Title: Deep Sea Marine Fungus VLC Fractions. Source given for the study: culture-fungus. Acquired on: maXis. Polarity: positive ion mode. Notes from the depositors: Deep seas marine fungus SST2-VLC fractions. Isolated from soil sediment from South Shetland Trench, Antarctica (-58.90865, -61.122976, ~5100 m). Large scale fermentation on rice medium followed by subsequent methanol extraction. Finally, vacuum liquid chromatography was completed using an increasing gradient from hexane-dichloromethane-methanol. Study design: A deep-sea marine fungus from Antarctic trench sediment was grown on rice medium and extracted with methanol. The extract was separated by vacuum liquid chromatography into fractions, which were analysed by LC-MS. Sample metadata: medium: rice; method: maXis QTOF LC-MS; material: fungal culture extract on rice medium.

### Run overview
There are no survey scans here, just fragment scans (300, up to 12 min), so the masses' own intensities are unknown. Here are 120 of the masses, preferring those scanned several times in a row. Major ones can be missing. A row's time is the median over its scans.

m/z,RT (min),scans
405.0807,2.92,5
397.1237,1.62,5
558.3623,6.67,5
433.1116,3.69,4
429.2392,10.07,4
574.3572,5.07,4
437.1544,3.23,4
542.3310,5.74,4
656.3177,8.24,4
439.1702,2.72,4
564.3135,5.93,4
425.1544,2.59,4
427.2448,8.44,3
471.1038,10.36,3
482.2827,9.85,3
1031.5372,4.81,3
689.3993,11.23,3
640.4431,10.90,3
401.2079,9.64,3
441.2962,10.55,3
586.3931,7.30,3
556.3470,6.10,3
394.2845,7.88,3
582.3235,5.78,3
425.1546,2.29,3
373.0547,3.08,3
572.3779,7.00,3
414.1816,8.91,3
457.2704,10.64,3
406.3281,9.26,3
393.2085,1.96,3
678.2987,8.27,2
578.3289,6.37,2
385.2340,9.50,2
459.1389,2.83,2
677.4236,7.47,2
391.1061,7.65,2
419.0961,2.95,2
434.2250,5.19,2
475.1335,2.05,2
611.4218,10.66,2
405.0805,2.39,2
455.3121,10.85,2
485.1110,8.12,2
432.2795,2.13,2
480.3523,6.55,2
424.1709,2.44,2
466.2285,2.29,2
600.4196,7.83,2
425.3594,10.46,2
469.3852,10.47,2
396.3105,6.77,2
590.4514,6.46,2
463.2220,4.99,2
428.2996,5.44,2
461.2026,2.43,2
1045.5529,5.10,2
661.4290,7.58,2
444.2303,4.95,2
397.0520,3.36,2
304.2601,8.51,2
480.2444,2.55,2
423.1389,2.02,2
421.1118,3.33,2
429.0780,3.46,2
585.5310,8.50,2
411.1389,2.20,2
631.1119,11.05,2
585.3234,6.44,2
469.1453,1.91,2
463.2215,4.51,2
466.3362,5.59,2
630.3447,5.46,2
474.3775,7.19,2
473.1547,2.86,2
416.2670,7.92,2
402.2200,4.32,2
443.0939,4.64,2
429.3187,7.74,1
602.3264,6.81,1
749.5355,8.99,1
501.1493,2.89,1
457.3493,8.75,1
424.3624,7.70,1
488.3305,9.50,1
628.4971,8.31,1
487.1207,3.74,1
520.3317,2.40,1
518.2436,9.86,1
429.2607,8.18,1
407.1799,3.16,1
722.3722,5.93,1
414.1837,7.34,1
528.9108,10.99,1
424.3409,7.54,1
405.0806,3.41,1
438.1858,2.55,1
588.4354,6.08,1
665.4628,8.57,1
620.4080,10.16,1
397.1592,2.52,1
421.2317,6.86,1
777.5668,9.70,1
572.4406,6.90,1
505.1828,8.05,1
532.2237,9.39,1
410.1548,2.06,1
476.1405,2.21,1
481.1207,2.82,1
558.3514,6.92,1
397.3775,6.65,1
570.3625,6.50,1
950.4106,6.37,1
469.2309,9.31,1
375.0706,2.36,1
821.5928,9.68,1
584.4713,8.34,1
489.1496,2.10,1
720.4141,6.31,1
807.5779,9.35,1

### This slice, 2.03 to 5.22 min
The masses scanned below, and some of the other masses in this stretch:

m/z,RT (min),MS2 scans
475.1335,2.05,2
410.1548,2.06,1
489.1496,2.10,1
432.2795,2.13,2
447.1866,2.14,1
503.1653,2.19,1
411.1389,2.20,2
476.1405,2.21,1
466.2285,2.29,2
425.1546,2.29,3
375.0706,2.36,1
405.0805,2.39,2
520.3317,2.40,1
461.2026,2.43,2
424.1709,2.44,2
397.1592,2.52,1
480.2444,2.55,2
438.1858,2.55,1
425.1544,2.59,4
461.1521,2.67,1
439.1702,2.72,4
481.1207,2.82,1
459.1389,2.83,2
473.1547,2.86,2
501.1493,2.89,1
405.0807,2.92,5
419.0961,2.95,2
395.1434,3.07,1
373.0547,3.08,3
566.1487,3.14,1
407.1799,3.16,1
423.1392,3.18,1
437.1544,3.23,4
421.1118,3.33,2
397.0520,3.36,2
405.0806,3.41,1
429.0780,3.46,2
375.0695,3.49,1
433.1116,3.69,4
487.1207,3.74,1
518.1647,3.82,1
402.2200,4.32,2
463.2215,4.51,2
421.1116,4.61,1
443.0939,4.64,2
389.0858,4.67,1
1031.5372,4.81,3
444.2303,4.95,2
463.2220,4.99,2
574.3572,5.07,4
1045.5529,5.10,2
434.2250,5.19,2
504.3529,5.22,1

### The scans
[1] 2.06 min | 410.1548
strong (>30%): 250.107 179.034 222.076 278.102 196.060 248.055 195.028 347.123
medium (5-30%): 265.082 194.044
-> Ranked ion formulas (unconfirmed): C18H24N3O8+ 0.85. The first would be C18H23N3O8 as [M+H]+. Assuming C18H24N3O8+: peaks explained: 250.107 C13H16NO4+, 222.076 C11H12NO4+, 179.034 C9H7O4+. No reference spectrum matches.

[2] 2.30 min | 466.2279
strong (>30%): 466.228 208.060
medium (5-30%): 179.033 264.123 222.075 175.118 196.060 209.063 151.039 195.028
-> No confident formula. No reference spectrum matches.

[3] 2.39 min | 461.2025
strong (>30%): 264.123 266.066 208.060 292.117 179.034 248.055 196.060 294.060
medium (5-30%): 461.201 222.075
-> No confident formula. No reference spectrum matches.

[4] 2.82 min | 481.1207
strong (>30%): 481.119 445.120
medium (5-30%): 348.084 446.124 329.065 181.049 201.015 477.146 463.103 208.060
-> C22H22N2NaO9+; most likely C22H22N2O9 as [M+Na]+. No structure assigned. Class: Carboxylic acids and derivatives. This ion alone may not settle the call.

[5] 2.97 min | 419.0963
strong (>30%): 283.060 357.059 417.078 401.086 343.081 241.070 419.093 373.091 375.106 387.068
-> Mass differences fit H2O to 401.086, CO2 to 375.106, CH2O2 to 373.091. No confident formula. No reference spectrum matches.

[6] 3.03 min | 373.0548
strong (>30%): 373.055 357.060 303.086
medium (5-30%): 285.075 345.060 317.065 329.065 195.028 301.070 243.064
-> Mass differences fit CO to 345.060, CO2 to 329.065. Assigned product ions: 345.060 C17H13O8+, 285.075 C16H13O5+. C18H13O9+; most likely C18H12O9 as [M+H]+. No structure assigned.

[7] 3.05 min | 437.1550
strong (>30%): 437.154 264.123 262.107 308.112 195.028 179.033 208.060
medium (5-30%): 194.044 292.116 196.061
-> Mass differences fit C5H7NO3 to 308.112. No confident formula. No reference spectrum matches.

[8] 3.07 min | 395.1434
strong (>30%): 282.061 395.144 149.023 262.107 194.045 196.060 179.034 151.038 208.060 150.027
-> Assigned ions: 282.061 C12H12NO7+, 262.107 C14H16NO4+, 196.060 C9H10NO4+, 194.045 C9H8NO4+, 179.034 C9H7O4+, 149.023 C8H5O3+. C18H23N2O8+; most likely C18H22N2O8 as [M+H]+. No structure assigned.

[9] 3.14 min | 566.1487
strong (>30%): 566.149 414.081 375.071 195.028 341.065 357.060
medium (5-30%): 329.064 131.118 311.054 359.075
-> Tentative composition C25H28NO14+.

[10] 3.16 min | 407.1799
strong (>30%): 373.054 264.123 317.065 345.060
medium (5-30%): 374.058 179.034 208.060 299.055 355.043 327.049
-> Likely metal adduct ion.

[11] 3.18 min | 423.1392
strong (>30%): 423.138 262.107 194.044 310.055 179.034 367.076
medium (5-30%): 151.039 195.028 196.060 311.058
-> Likely calcium adduct ion: CaC15H29NO10+.

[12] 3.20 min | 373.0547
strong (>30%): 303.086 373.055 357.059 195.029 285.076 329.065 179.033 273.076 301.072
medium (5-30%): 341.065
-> Mass differences fit CO2 to 329.065. Assigned ions: 285.076 C16H13O5+, 195.029 C9H7O5+. C18H13O9+; most likely C18H12O9 as [M+H]+. No structure assigned.

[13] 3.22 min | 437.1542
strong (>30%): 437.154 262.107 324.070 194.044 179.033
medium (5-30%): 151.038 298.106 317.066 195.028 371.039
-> Fragments: 324.070 C14H14NO8+, 262.107 C14H16NO4+, 194.044 C9H8NO4+, 179.033 C9H7O4+. Level 4: C20H24N2O9 | [M+H]+.

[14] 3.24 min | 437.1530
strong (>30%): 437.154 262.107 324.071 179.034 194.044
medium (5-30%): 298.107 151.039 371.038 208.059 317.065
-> No confident formula. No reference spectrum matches.

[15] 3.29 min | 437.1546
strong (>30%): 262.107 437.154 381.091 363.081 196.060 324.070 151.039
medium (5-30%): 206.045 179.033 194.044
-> Mass differences fit C4H8 to 381.091. No confident formula. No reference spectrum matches.

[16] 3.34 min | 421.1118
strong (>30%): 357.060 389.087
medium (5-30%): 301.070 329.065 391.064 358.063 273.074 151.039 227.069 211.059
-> Assigned ions: 391.064 C18H15O10+, 357.060 C18H13O8+, 329.065 C17H13O7+, 301.070 C16H13O6+. C20H21O10+; most likely C20H20O10 as [M+H]+. No structure assigned.

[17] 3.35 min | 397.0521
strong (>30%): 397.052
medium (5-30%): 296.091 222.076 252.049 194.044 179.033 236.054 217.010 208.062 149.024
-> No confident formula. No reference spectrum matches.

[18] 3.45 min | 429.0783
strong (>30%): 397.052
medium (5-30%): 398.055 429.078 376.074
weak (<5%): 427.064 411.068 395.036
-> Mass differences fit CH4O to 397.052. C19H18NaO10+; most likely C19H18O10 as [M+Na]+. No structure assigned.
Chance of each structure for C19H18O10 [M+Na]+: Aspermicrone A, COC1OC2(OCc3c(C)c(O)c(O)c(O)c32)C(=O)c2c(O)c(O)c(O)c(C)c21: 10% | other: 90%

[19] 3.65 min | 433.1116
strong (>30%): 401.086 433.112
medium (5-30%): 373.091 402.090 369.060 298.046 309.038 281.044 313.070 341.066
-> Assigned ions: 401.086 C20H17O9+, 373.091 C19H17O8+, 369.060 C19H13O8+. Composition C21H21O10+; not identified further.

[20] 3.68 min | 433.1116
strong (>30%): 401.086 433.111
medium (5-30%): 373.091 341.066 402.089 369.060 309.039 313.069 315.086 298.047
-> Assigned ions: 401.086 C20H17O9+, 373.091 C19H17O8+, 369.060 C19H13O8+, 313.069 C17H13O6+. Composition C21H21O10+; not identified further.

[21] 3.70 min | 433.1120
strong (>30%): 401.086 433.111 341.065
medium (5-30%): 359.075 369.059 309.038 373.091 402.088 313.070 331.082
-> Peaks explained: 401.086 C20H17O9+, 341.065 C18H13O7+. Composition C21H21O10+; not identified further.

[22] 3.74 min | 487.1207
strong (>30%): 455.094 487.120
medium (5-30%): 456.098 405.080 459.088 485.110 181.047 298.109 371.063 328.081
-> Mass differences fit CH4O to 455.094. No confident formula. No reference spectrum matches.

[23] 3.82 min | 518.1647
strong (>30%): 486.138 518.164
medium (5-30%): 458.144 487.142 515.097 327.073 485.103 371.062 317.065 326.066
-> Mass differences fit CH4O to 486.138, C2H4O2 to 458.144. Ranked ion formulas (unconfirmed): C25H28NO11+ 0.43. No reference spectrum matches.

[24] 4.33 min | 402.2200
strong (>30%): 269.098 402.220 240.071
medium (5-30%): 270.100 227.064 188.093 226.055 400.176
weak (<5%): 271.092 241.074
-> Ranked ion formulas (unconfirmed): C22H32N3O2S+ 0.09. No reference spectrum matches.

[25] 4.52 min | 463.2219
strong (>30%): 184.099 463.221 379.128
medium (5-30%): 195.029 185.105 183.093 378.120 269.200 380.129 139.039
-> Ranked ion formulas (unconfirmed): C24H32FN2O6+ 0.87. The first would be C24H31FN2O6 as [M+H]+. Assuming C24H32FN2O6+: peaks explained: 379.128 C18H20FN2O6+, 183.093 C9H12FN2O+. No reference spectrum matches.

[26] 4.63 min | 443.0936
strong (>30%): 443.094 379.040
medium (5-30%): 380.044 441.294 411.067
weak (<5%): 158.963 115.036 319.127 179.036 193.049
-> Mass differences fit CH4O to 411.067. Fragment formulas: 411.067 C19H16NaO9+, 193.049 C10H9O4+, 115.036 C3H8NaO3+. Tentative composition C20H20NaO10+.

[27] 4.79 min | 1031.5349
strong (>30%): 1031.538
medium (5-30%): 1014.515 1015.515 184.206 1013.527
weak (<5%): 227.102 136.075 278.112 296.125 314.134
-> C48H75N10O15+; most likely C48H74N10O15 as [M+H]+. No structure assigned.

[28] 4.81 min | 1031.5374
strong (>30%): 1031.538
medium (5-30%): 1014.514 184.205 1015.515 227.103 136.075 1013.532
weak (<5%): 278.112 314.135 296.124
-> Fragment formulas: 278.112 C13H16N3O4+, 184.205 C12H26N+, 136.075 C8H10NO+. C48H75N10O15+; most likely C48H74N10O15 as [M+H]+. No structure assigned. Class: Carboxylic acids and derivatives.

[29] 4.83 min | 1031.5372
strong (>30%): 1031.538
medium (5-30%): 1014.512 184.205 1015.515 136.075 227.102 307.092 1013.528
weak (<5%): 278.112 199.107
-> Fragments: 1014.512 C48H72N9O15+, 184.205 C12H26N+, 136.075 C8H10NO+. C48H75N10O15+; most likely C48H74N10O15 as [M+H]+. No structure assigned. Class: Carboxylic acids and derivatives.

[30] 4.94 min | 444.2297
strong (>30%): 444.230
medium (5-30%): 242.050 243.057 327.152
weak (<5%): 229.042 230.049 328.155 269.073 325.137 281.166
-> No confident formula. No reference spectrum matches.

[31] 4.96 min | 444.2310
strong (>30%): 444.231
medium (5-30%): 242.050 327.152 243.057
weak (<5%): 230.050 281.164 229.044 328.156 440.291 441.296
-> No confident formula. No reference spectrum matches.

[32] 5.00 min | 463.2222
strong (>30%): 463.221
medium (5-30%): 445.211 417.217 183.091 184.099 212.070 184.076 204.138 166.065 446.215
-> Mass differences fit H2O to 445.211, CH2O2 to 417.217. Ranked ion formulas (unconfirmed): C24H32FN2O6+ 0.88. The first would be C24H31FN2O6 as [M+H]+. Assuming C24H32FN2O6+: fragment formulas: 445.211 C24H30FN2O5+, 417.217 C23H30FN2O4+, 183.091 C12H11N2+. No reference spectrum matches.

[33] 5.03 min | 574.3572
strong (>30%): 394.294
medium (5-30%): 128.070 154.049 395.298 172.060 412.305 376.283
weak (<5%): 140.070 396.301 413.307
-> Mass differences fit C6H10O5 to 412.305, C6H12O6 to 394.294. By mass alone: 172.060 C7H10NO4+, 154.049 C7H8NO3+, 128.070 C6H10NO2+. No confident formula. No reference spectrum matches.

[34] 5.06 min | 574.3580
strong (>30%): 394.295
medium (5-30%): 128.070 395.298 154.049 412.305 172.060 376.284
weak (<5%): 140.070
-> Mass differences fit C6H10O5 to 412.305, C6H12O6 to 394.295. By mass alone: 172.060 C7H10NO4+, 154.049 C7H8NO3+, 128.070 C6H10NO2+. No confident formula. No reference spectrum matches.

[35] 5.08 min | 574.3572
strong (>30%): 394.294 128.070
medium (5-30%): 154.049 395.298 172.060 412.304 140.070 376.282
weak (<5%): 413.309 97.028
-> Mass differences fit C6H10O5 to 412.304, C6H12O6 to 394.294. By mass alone: 172.060 C7H10NO4+, 154.049 C7H8NO3+, 140.070 C7H10NO2+, 128.070 C6H10NO2+. No confident formula. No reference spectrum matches.

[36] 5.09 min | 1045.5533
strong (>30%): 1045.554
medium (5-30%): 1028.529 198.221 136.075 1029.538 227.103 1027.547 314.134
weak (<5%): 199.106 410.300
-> Fragments: 1028.529 C49H74N9O15+, 410.300 C22H40N3O4+, 227.103 C11H11N6+, 199.106 C9H15N2O3+, 198.221 C13H28N+, 136.075 C8H10NO+. C49H77N10O15+; most likely C49H76N10O15 as [M+H]+. No structure assigned. Class: Carboxylic acids and derivatives.

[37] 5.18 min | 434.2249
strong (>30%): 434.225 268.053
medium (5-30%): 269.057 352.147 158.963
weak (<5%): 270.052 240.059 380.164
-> Ranked ion formulas (unconfirmed): C26H32N3OS+ 0.48; C20H33N3NaO6+ 0.10. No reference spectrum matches.

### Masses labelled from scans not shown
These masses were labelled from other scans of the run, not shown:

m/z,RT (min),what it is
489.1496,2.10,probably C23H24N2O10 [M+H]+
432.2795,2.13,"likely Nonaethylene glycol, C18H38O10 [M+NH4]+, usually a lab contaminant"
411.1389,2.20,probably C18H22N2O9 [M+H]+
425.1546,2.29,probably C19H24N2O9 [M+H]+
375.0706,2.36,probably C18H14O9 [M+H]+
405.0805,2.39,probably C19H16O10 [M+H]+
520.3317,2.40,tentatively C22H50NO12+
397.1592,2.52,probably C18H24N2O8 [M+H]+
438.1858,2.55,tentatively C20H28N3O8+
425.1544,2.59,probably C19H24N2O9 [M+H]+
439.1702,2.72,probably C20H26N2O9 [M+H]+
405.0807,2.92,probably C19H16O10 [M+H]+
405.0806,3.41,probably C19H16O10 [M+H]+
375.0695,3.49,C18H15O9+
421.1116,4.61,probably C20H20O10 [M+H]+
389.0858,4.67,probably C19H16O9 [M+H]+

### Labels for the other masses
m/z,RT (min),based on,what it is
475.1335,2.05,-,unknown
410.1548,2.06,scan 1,unknown
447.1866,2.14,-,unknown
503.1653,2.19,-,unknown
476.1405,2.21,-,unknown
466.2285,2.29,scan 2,unknown
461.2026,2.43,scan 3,unknown
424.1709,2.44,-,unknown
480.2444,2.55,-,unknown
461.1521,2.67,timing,probably [M+Na]+ of the molecule that gives 439.1702 (C20H26N2O9)
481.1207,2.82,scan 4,probably C22H22N2O9 [M+Na]+
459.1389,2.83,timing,probably [M+H]+ of the molecule that gives 481.1207 (C22H22N2O9)
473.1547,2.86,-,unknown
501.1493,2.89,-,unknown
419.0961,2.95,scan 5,unknown
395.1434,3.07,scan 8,probably C18H22N2O8 [M+H]+
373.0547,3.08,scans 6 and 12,probably C18H12O9 [M+H]+
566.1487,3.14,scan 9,tentatively C25H28NO14+
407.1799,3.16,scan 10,probably a metal adduct ion
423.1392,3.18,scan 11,probably a calcium adduct ion
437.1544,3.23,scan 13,probably C20H24N2O9 [M+H]+
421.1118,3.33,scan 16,probably C20H20O10 [M+H]+
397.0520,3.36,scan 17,unknown
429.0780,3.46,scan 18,probably C19H18O10 [M+Na]+
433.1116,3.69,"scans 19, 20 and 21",C21H21O10+
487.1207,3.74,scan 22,unknown
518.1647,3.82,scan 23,unknown
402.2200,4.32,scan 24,unknown
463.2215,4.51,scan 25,unknown
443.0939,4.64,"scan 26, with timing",probably [M+Na]+ of the molecule that gives 421.1116 (C20H20O10)
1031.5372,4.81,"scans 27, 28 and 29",probably C48H74N10O15 [M+H]+
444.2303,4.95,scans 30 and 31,unknown
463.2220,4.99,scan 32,unknown
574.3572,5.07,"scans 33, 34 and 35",unknown
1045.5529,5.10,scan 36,probably C49H76N10O15 [M+H]+
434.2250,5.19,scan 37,unknown
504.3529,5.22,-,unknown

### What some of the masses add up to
- At 2.72 min, 2 masses probably come from one molecule, C20H26N2O9: 439.1702 [M+H]+ and 461.1521 [M+Na]+.
- At 2.82 min, 2 masses probably come from one molecule, C22H22N2O9: 481.1207 [M+Na]+ and 459.1389 [M+H]+.
- At 4.61 min, 2 masses probably come from one molecule, C20H20O10: 421.1116 [M+H]+ and 443.0939 [M+Na]+.